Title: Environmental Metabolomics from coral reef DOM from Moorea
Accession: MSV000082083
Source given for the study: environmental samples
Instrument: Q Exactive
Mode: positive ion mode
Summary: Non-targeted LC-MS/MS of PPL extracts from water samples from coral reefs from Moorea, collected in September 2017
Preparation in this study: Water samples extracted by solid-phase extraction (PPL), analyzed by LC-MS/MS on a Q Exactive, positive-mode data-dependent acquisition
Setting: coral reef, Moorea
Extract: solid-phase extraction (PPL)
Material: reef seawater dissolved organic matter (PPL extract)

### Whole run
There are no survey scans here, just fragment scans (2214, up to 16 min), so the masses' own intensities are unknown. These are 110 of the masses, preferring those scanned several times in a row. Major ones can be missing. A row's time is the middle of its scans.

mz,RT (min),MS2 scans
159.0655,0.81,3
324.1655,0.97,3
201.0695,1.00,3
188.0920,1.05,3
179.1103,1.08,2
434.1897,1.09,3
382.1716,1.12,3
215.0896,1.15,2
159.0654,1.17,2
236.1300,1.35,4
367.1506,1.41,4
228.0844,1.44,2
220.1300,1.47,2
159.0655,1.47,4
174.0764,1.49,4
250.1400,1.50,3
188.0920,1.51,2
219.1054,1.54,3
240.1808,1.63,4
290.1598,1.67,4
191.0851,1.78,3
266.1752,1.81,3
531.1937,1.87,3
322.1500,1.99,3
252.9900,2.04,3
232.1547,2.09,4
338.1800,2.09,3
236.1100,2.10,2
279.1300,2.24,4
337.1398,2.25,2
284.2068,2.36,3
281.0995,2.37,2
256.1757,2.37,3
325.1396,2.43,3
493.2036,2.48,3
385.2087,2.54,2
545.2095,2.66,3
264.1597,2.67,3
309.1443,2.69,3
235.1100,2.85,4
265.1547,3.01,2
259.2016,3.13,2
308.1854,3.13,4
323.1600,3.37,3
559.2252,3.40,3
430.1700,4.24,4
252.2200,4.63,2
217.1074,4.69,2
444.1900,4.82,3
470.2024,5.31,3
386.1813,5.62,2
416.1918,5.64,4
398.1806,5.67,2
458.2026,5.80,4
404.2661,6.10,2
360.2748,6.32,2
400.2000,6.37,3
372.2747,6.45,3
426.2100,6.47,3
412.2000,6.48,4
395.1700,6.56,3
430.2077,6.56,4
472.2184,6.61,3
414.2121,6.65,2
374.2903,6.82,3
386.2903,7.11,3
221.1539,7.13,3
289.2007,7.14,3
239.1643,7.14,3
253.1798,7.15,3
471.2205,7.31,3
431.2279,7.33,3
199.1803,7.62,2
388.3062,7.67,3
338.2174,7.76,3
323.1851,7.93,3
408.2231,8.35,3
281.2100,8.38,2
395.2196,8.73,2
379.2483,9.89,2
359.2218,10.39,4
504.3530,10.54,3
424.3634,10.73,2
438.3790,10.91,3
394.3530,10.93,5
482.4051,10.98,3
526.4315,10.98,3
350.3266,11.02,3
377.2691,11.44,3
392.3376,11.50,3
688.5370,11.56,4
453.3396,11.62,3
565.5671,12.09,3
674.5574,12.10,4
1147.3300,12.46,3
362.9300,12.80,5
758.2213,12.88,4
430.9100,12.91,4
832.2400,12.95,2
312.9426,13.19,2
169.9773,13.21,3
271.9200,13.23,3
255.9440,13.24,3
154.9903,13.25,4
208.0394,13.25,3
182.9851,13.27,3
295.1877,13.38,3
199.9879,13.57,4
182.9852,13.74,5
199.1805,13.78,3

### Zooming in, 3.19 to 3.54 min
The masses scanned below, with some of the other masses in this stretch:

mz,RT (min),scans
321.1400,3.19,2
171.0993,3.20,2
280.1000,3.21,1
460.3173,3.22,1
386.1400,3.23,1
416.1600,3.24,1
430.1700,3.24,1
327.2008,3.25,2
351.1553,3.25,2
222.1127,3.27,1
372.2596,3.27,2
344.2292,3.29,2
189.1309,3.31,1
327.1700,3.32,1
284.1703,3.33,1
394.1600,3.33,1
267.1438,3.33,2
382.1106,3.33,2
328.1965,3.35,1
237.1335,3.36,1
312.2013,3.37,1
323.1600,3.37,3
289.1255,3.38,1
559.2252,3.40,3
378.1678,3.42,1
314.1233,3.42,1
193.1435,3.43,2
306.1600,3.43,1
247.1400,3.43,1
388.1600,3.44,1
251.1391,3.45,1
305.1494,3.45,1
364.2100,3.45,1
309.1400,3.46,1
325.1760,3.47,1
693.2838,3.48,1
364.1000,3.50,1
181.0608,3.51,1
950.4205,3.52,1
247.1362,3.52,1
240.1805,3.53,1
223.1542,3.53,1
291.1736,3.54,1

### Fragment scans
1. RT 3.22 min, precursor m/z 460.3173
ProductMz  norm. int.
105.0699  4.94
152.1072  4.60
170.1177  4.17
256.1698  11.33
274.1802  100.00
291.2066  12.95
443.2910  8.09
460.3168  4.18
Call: Tentative composition C26H42N3O4+. (p = 0.77).
Peak formulas, by exact mass:
460.3168 C26H42N3O4+ (precursor)
443.2910 C26H39N2O4+ loss of NH3
291.2066 C17H27N2O2+ loss of C9H15NO2
274.1802 C17H24NO2+ loss of C9H18N2O2
256.1698 C17H22NO+
170.1177 C9H16NO2+
152.1072 C9H14NO+
105.0699 C8H9+

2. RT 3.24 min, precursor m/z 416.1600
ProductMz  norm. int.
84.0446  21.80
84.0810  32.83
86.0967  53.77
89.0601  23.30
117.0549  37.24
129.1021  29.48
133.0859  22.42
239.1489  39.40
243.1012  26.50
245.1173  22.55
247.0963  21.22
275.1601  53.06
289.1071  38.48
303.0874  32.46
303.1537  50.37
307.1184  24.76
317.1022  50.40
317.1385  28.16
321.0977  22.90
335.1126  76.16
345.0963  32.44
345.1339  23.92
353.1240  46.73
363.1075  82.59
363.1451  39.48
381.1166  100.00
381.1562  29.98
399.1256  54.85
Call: Small ions: 133.0859 C6H13O3+, 129.1021 C6H13N2O+, 117.0549 C5H9O3+, 89.0601 C4H9O2+, 86.0967 C5H12N+, 84.0810 C5H10N+, 84.0446 C4H6NO+. Commonly read as 133.0859 (polyethylene glycol unit), 89.0601 (polyethylene glycol unit), 86.0967 (leucine or isoleucine immonium), though other structures fit.

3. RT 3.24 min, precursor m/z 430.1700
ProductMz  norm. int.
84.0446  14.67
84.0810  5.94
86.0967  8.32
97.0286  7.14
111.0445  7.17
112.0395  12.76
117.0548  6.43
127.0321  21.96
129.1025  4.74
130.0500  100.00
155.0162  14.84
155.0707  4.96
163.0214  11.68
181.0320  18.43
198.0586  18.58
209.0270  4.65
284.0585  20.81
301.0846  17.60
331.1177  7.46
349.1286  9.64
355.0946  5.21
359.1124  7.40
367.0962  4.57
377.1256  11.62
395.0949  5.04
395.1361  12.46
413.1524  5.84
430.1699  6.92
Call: The ion is C19H28NO10+. A better scan would help confirm this.

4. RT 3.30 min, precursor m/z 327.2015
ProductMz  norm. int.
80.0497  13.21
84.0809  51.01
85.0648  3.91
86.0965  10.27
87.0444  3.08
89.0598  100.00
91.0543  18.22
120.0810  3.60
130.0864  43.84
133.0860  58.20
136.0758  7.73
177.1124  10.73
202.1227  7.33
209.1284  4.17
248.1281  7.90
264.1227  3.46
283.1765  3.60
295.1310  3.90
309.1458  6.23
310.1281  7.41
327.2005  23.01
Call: Small ions: 136.0758 C8H10NO+, 133.0860 C6H13O3+, 130.0864 C6H12NO2+, 91.0543 C7H7+, 89.0598 C4H9O2+, 86.0965 C5H12N+, 84.0809 C5H10N+, 80.0497 C5H6N+. Commonly read as 133.0860 (polyethylene glycol unit), 91.0543 (benzyl or tropylium), 89.0598 (polyethylene glycol unit), though other structures fit.

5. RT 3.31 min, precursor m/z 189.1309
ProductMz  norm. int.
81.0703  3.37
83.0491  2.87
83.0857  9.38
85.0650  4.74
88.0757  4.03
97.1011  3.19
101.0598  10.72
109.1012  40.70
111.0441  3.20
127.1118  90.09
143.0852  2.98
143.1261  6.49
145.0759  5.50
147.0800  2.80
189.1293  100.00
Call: Ranked ion formulas (unconfirmed): C10H21OS+, score 0.90. If right, neutral C10H20OS, [M+H]+. Assuming C10H21OS+: fragment formulas: 127.1118 C8H15O+, 109.1012 C8H13+, 85.0650 C5H9O+, 83.0857 C6H11+.

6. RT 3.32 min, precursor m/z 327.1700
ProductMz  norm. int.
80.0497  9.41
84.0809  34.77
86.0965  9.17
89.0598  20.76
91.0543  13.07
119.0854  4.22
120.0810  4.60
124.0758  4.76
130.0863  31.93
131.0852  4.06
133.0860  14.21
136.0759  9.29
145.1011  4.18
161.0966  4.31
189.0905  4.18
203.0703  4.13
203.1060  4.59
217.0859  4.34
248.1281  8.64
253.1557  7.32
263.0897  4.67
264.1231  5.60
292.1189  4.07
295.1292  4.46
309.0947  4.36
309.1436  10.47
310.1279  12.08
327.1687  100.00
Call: Tentative composition C19H23N2O3+. The call may need more than this one scan. (p = 0.53).
Peak formulas, by exact mass:
327.1687 C19H23N2O3+ (precursor)
248.1281 C14H18NO3+ loss of C5H5N
217.0859 C13H13O3+ loss of C6H10N2
203.1060 C13H15O2+ loss of C6H8N2O
203.0703 C12H11O3+ loss of C7H12N2
189.0905 C12H13O2+ loss of C7H10N2O
161.0966 C11H13O+ loss of C8H10N2O2
145.1011 C11H13+ loss of C8H10N2O3
136.0759 C8H10NO+ loss of C11H13NO2
131.0852 C10H11+ loss of C9H12N2O3
130.0863 C6H12NO2+ loss of C13H11NO
124.0758 C7H10NO+
120.0810 C8H10N+
119.0854 C9H11+
91.0543 C7H7+
86.0965 C5H12N+
84.0809 C5H10N+
80.0497 C5H6N+

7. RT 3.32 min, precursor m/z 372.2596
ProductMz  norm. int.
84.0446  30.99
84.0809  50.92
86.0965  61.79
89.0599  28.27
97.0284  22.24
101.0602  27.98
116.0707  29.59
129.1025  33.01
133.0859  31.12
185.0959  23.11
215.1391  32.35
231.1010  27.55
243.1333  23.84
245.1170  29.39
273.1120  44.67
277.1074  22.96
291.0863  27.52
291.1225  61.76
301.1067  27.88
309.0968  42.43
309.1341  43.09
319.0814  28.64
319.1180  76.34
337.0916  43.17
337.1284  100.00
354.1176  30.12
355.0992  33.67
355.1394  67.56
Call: Tentative composition C16H38NO8+. A better scan would help confirm this. Much of the strong signal is not assigned to this ion.

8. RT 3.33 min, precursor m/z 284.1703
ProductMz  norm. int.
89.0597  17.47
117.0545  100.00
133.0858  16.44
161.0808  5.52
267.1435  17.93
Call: Tentatively COC(=O)COCCOCCOCCOCCO (C11H22O7, [M+NH4]+). (p = 0.69). Likely class: Carboxylic acids and derivatives.
Peak formulas, by exact mass:
267.1435 C11H23O7+ loss of NH3
133.0858 C6H13O3+ loss of C5H13NO4
117.0545 C5H9O3+
89.0597 C4H9O2+ loss of C7H17NO5
Ranked candidates for C11H22O7 [M+NH4]+:
COC(=O)COCCOCCOCCOCCO: 0.69
something else: 0.31

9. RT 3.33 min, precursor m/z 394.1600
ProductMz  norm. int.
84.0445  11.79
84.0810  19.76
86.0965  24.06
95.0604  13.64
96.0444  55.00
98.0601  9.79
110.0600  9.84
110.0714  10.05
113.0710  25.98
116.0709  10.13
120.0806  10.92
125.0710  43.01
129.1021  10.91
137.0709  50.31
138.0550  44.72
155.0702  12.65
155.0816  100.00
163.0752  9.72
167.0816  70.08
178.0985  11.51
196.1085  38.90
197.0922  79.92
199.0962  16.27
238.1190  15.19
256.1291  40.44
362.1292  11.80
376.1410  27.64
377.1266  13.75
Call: Tentative composition C18H24N3O7+. (p = 0.60).
Peak formulas, by exact mass:
256.1291 C11H18N3O4+ loss of C7H6O3
238.1190 C11H16N3O3+ loss of C7H8O4
197.0922 C9H13N2O3+ loss of C9H11NO4
196.1085 C9H14N3O2+ loss of C9H10O5
178.0985 C9H12N3O+
167.0816 C8H11N2O2+
163.0752 C10H11O2+
155.0816 C7H11N2O2+
155.0702 C8H11O3+
138.0550 C7H8NO2+
137.0709 C7H9N2O+
129.1021 C6H13N2O+
125.0710 C6H9N2O+
120.0806 C8H10N+
116.0709 C5H10NO2+
113.0710 C5H9N2O+
110.0714 C5H8N3+
110.0600 C6H8NO+
98.0601 C5H8NO+
96.0444 C5H6NO+
95.0604 C5H7N2+
86.0965 C5H12N+
84.0810 C5H10N+
84.0445 C4H6NO+

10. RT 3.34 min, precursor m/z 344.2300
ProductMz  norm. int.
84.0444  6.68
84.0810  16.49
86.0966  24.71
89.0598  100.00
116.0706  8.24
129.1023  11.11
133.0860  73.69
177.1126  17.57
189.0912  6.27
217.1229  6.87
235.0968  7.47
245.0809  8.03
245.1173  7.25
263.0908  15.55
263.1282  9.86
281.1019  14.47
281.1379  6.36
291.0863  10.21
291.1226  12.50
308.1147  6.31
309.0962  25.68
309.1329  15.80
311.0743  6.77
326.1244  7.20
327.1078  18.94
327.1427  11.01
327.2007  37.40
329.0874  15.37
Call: Small ions: 133.0860 C6H13O3+, 129.1023 C6H13N2O+, 116.0706 C5H10NO2+, 89.0598 C4H9O2+, 86.0966 C5H12N+, 84.0810 C5H10N+, 84.0444 C4H6NO+. Commonly read as 133.0860 (polyethylene glycol unit), 89.0598 (polyethylene glycol unit), 86.0966 (leucine or isoleucine immonium), though other structures fit.

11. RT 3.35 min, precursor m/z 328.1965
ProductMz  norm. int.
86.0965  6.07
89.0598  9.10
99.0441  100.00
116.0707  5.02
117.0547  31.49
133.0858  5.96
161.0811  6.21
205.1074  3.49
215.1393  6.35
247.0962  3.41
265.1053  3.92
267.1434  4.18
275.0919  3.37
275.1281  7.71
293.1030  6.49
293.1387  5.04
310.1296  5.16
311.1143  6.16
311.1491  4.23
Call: Ion C13H30NO8+, likely [M+NH4]+ of C13H26O8; structure open. (p = 0.96).
Peak formulas, by exact mass:
267.1434 C11H23O7+ loss of C2H7NO
161.0811 C7H13O4+
133.0858 C6H13O3+ loss of C7H17NO5
117.0547 C5H9O3+
99.0441 C5H7O2+
89.0598 C4H9O2+

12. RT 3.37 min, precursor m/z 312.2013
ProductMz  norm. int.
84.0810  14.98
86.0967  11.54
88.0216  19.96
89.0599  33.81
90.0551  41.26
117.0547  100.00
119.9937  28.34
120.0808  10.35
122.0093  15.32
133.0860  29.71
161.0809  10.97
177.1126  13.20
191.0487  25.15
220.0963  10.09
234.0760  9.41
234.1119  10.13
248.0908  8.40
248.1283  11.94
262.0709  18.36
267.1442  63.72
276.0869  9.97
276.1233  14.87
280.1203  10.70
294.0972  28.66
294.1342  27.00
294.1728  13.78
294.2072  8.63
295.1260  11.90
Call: Tentative composition C13H30NO7+. (p = 0.76).
Peak formulas, by exact mass:
267.1442 C11H23O7+ loss of C2H7N
177.1126 C8H17O4+ loss of C5H13NO3
161.0809 C7H13O4+
133.0860 C6H13O3+ loss of C7H17NO4
117.0547 C5H9O3+
89.0599 C4H9O2+

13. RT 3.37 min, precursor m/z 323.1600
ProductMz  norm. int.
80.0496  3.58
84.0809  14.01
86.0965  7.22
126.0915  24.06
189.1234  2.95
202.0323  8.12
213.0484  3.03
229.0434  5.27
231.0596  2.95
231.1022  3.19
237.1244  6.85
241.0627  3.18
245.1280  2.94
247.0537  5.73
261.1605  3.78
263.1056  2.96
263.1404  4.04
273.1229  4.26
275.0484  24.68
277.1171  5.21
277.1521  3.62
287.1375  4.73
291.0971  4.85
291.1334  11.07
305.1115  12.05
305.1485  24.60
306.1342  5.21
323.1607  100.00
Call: Ion C16H23N2O5+, likely [M+H]+ of C16H22N2O5; structure open.

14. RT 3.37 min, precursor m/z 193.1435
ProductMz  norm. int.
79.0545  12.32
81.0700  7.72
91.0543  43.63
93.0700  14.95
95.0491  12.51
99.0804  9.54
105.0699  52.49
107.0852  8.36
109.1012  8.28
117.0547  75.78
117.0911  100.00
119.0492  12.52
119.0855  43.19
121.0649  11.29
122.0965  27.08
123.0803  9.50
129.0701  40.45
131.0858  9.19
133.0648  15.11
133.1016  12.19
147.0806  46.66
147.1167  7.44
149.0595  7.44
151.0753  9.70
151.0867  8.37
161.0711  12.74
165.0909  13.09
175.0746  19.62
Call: Ion C9H21O4+, likely [M+H]+ of C9H20O4; structure open.

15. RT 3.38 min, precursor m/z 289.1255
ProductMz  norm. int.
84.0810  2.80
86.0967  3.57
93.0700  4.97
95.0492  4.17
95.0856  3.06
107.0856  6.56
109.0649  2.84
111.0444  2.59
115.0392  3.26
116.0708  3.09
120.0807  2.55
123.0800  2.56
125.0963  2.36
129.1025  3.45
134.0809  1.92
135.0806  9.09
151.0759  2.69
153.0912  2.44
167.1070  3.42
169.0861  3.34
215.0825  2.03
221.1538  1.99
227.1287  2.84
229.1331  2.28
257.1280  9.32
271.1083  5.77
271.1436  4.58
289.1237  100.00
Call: Elutes with scan 8, and together they fit one molecule, C11H22O7, as [M+NH4]+ there and [M+Na]+ here. Going by this scan only: Small ions: 153.0912 C9H13O2+, 151.0759 C9H11O2+, 135.0806 C9H11O+, 134.0809 C5H12NO3+, 129.1025 C6H13N2O+, 125.0963 C8H13O+, 120.0807 C8H10N+, 116.0708 C5H10NO2+, 111.0444 C6H7O2+, 109.0649 C7H9O+, 107.0856 C8H11+, 95.0856 C7H11+, 95.0492 C6H7O+, 93.0700 C7H9+, 86.0967 C5H12N+, 84.0810 C5H10N+. Commonly read as 120.0807 (phenylalanine immonium), 86.0967 (leucine or isoleucine immonium), 84.0810 (lysine or pipecolate immonium), though other structures fit.

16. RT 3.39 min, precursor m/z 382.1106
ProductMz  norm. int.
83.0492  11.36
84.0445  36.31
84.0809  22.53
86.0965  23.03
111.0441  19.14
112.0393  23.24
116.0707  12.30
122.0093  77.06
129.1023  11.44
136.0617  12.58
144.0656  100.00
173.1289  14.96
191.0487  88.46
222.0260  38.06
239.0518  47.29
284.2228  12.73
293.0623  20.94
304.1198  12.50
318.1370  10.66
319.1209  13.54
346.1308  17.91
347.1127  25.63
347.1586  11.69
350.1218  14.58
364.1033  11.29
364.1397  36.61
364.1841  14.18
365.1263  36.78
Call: Ion C13H24N3O6S2+, likely [M+H]+ of C13H23N3O6S2; structure open. (p = 0.90). Likely class: Carboxylic acids and derivatives.
Peak formulas, by exact mass:
319.1209 C12H21N3O5S+•
293.0623 C10H17N2O4S2+ loss of C3H7NO2
239.0518 C7H15N2O3S2+ loss of C6H9NO3
222.0260 C7H12NO3S2+ loss of C6H12N2O3
191.0487 C6H11N2O3S+ loss of C7H13NO3S
173.1289 C8H17N2O2+
144.0656 C6H10NO3+
129.1023 C6H13N2O+
116.0707 C5H10NO2+
112.0393 C5H6NO2+
111.0441 C6H7O2+
86.0965 C5H12N+
84.0809 C5H10N+
84.0445 C4H6NO+
83.0492 C5H7O+

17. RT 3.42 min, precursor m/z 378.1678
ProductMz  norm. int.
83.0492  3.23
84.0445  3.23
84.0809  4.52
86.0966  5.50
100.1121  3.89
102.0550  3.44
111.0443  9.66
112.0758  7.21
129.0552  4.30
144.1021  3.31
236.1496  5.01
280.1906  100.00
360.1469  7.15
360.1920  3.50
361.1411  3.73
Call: Precursor loses H3PO4 to 280.1906. Small ions: 112.0758 C6H10NO+, 111.0443 C6H7O2+, 86.0966 C5H12N+.

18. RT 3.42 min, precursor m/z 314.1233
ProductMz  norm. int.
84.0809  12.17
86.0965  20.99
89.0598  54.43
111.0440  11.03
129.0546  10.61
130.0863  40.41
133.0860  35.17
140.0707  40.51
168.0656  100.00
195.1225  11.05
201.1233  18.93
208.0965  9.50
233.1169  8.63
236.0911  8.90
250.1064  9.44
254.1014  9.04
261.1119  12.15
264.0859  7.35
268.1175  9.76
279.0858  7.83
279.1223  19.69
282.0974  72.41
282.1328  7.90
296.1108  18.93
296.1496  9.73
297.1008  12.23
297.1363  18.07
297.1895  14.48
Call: The ion is C14H20NO7+. (p = 0.91).
Peak formulas, by exact mass:
282.0974 C13H16NO6+ loss of CH4O
279.0858 C14H15O6+ loss of H2O + NH3
268.1175 C13H18NO5+ loss of CH2O2
264.0859 C13H14NO5+
236.0911 C12H14NO4+ loss of C2H6O3
208.0965 C11H14NO3+ loss of C3H6O4
168.0656 C8H10NO3+ loss of C6H10O4
140.0707 C7H10NO2+ loss of C7H10O5
133.0860 C6H13O3+ loss of C8H7NO4
130.0863 C6H12NO2+ loss of C8H8O5
129.0546 C6H9O3+ loss of C8H11NO4
111.0440 C6H7O2+
89.0598 C4H9O2+
86.0965 C5H12N+
84.0809 C5H10N+

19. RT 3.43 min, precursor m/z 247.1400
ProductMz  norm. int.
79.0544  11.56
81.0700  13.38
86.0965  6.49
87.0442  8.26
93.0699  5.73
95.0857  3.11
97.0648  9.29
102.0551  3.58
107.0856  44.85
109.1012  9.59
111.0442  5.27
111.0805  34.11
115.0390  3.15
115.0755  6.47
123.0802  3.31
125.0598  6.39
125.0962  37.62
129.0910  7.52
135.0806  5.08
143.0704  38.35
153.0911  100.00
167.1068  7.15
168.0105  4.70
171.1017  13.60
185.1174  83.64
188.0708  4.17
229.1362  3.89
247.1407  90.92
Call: Small ions: 171.1017 C9H15O3+, 167.1068 C10H15O2+, 153.0911 C9H13O2+, 135.0806 C9H11O+, 129.0910 C7H13O2+, 125.0962 C8H13O+, 125.0598 C7H9O2+, 115.0755 C6H11O2+, 111.0805 C7H11O+, 111.0442 C6H7O2+, 109.1012 C8H13+, 107.0856 C8H11+, 97.0648 C6H9O+, 93.0699 C7H9+, 87.0442 C4H7O2+, 86.0965 C5H12N+, 81.0700 C6H9+, 79.0544 C6H7+.

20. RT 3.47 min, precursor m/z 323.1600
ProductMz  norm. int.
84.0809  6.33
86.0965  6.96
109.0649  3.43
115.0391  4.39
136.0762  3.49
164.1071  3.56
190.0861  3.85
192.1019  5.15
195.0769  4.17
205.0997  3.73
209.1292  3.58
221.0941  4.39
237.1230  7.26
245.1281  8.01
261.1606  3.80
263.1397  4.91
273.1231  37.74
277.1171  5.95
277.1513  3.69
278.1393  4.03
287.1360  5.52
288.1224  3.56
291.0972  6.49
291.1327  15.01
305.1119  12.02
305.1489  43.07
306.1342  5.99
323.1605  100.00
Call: Tentative composition C16H23N2O5+. (p = 0.81).
Peak formulas, by exact mass:
323.1605 C16H23N2O5+ (precursor)
306.1342 C16H20NO5+ loss of NH3
305.1489 C16H21N2O4+ loss of H2O
288.1224 C16H18NO4+ loss of H2O + NH3
278.1393 C15H20NO4+ loss of CH3NO
273.1231 C15H17N2O3+
263.1397 C14H19N2O3+ loss of C2H4O2
261.1606 C15H21N2O2+ loss of CH2O3
245.1281 C14H17N2O2+ loss of C2H6O3
237.1230 C12H17N2O3+ loss of C4H6O2
209.1292 C11H17N2O2+ loss of C5H6O3
195.0769 C9H11N2O3+ loss of C7H12O2
192.1019 C11H14NO2+ loss of C5H9NO3
190.0861 C11H12NO2+ loss of C5H11NO3
164.1071 C10H14NO+ loss of C6H9NO4
136.0762 C8H10NO+ loss of C8H13NO4
115.0391 C5H7O3+
109.0649 C7H9O+
86.0965 C5H12N+
84.0809 C5H10N+

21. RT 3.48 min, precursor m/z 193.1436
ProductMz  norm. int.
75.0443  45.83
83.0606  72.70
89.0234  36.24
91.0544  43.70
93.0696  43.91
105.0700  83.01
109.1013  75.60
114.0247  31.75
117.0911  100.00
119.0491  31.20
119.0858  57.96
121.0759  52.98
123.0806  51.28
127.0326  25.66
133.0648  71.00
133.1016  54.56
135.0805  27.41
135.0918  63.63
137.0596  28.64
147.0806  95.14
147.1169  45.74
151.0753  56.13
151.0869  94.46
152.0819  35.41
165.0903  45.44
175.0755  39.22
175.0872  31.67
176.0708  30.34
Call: Ion C9H21O4+, likely [M+H]+ of C9H20O4; structure open.

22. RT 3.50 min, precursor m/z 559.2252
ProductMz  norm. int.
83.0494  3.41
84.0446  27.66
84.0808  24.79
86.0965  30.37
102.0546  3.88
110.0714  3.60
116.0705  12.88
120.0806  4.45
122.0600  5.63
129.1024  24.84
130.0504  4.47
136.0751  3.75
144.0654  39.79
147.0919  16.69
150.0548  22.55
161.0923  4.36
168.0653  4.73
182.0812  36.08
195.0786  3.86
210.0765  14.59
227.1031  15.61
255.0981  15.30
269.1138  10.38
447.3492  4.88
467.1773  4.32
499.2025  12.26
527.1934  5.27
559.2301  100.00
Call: Small ions: 168.0653 C8H10NO3+, 161.0923 C6H13N2O3+, 150.0548 C8H8NO2+, 147.0919 C9H11N2+, 144.0654 C6H10NO3+, 130.0504 C5H8NO3+, 129.1024 C6H13N2O+, 122.0600 C7H8NO+, 120.0806 C8H10N+, 116.0705 C5H10NO2+, 110.0714 C5H8N3+, 102.0546 C4H8NO2+, 86.0965 C5H12N+, 84.0808 C5H10N+, 84.0446 C4H6NO+, 83.0494 C5H7O+. Commonly read as 86.0965 (leucine or isoleucine immonium), 84.0808 (lysine or pipecolate immonium), 84.0446 (glutamate or glutamine fragment), though other structures fit. Ranked ion formulas (unconfirmed): C23H35N4O12+, score 0.21.

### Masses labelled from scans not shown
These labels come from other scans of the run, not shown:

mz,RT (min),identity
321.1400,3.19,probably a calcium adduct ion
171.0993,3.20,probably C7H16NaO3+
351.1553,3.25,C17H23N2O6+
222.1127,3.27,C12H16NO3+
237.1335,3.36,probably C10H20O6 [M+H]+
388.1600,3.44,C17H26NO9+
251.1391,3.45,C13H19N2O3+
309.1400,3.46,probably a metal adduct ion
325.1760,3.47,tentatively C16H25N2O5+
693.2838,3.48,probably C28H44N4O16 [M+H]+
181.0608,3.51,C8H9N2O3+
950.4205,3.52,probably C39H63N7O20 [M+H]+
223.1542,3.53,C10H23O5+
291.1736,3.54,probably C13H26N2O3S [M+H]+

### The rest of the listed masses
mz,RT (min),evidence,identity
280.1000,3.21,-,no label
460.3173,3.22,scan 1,tentatively C26H42N3O4+
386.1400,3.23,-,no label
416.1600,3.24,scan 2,no label
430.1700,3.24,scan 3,probably C19H28NO10+
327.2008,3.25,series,"likely a PEG-type polymer or detergent, in a series 44.026 Da apart in neutral mass"
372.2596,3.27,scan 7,"tentatively C16H38NO8+ (the spectrum may be mixed), in a PEG-type series, so probably a contaminant"
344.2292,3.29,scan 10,no label
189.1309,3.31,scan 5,no label
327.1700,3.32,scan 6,tentatively C19H23N2O3+
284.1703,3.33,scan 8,"tentatively COC(=O)COCCOCCOCCOCCO, C11H22O7 [M+NH4]+, usually a lab contaminant"
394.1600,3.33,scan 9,tentatively C18H24N3O7+
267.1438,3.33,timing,"probably [M+H]+ of the molecule that gives 284.1703 (tentatively COC(=O)COCCOCCOCCOCCO), usually a lab contaminant"
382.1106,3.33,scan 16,probably C13H23N3O6S2 [M+H]+
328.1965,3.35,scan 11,"probably C13H26O8 [M+NH4]+, in a PEG-type series, so probably a contaminant"
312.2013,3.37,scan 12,tentatively C13H30NO7+
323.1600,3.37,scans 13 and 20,probably C16H22N2O5 [M+H]+
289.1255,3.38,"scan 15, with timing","probably [M+Na]+ of the molecule that gives 284.1703 (tentatively COC(=O)COCCOCCOCCOCCO), usually a lab contaminant"
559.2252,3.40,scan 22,no label
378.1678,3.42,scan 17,no label
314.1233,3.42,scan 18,C14H20NO7+
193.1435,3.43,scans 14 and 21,probably C9H20O4 [M+H]+
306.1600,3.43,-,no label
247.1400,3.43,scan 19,no label
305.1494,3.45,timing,probably [M+H-H2O]+ of the molecule that gives 323.1600 (C16H22N2O5)
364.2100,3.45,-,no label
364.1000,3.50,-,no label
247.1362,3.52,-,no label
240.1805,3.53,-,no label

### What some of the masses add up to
- At 3.33 min, 3 masses probably come from one molecule, tentatively COC(=O)COCCOCCOCCOCCO (C11H22O7), usually a lab contaminant: 284.1703 [M+NH4]+, 267.1438 [M+H]+ and 289.1255 [M+Na]+.
- At 3.37 min, 2 masses probably come from one molecule, C16H22N2O5: 323.1600 [M+H]+ and 305.1494 [M+H-H2O]+.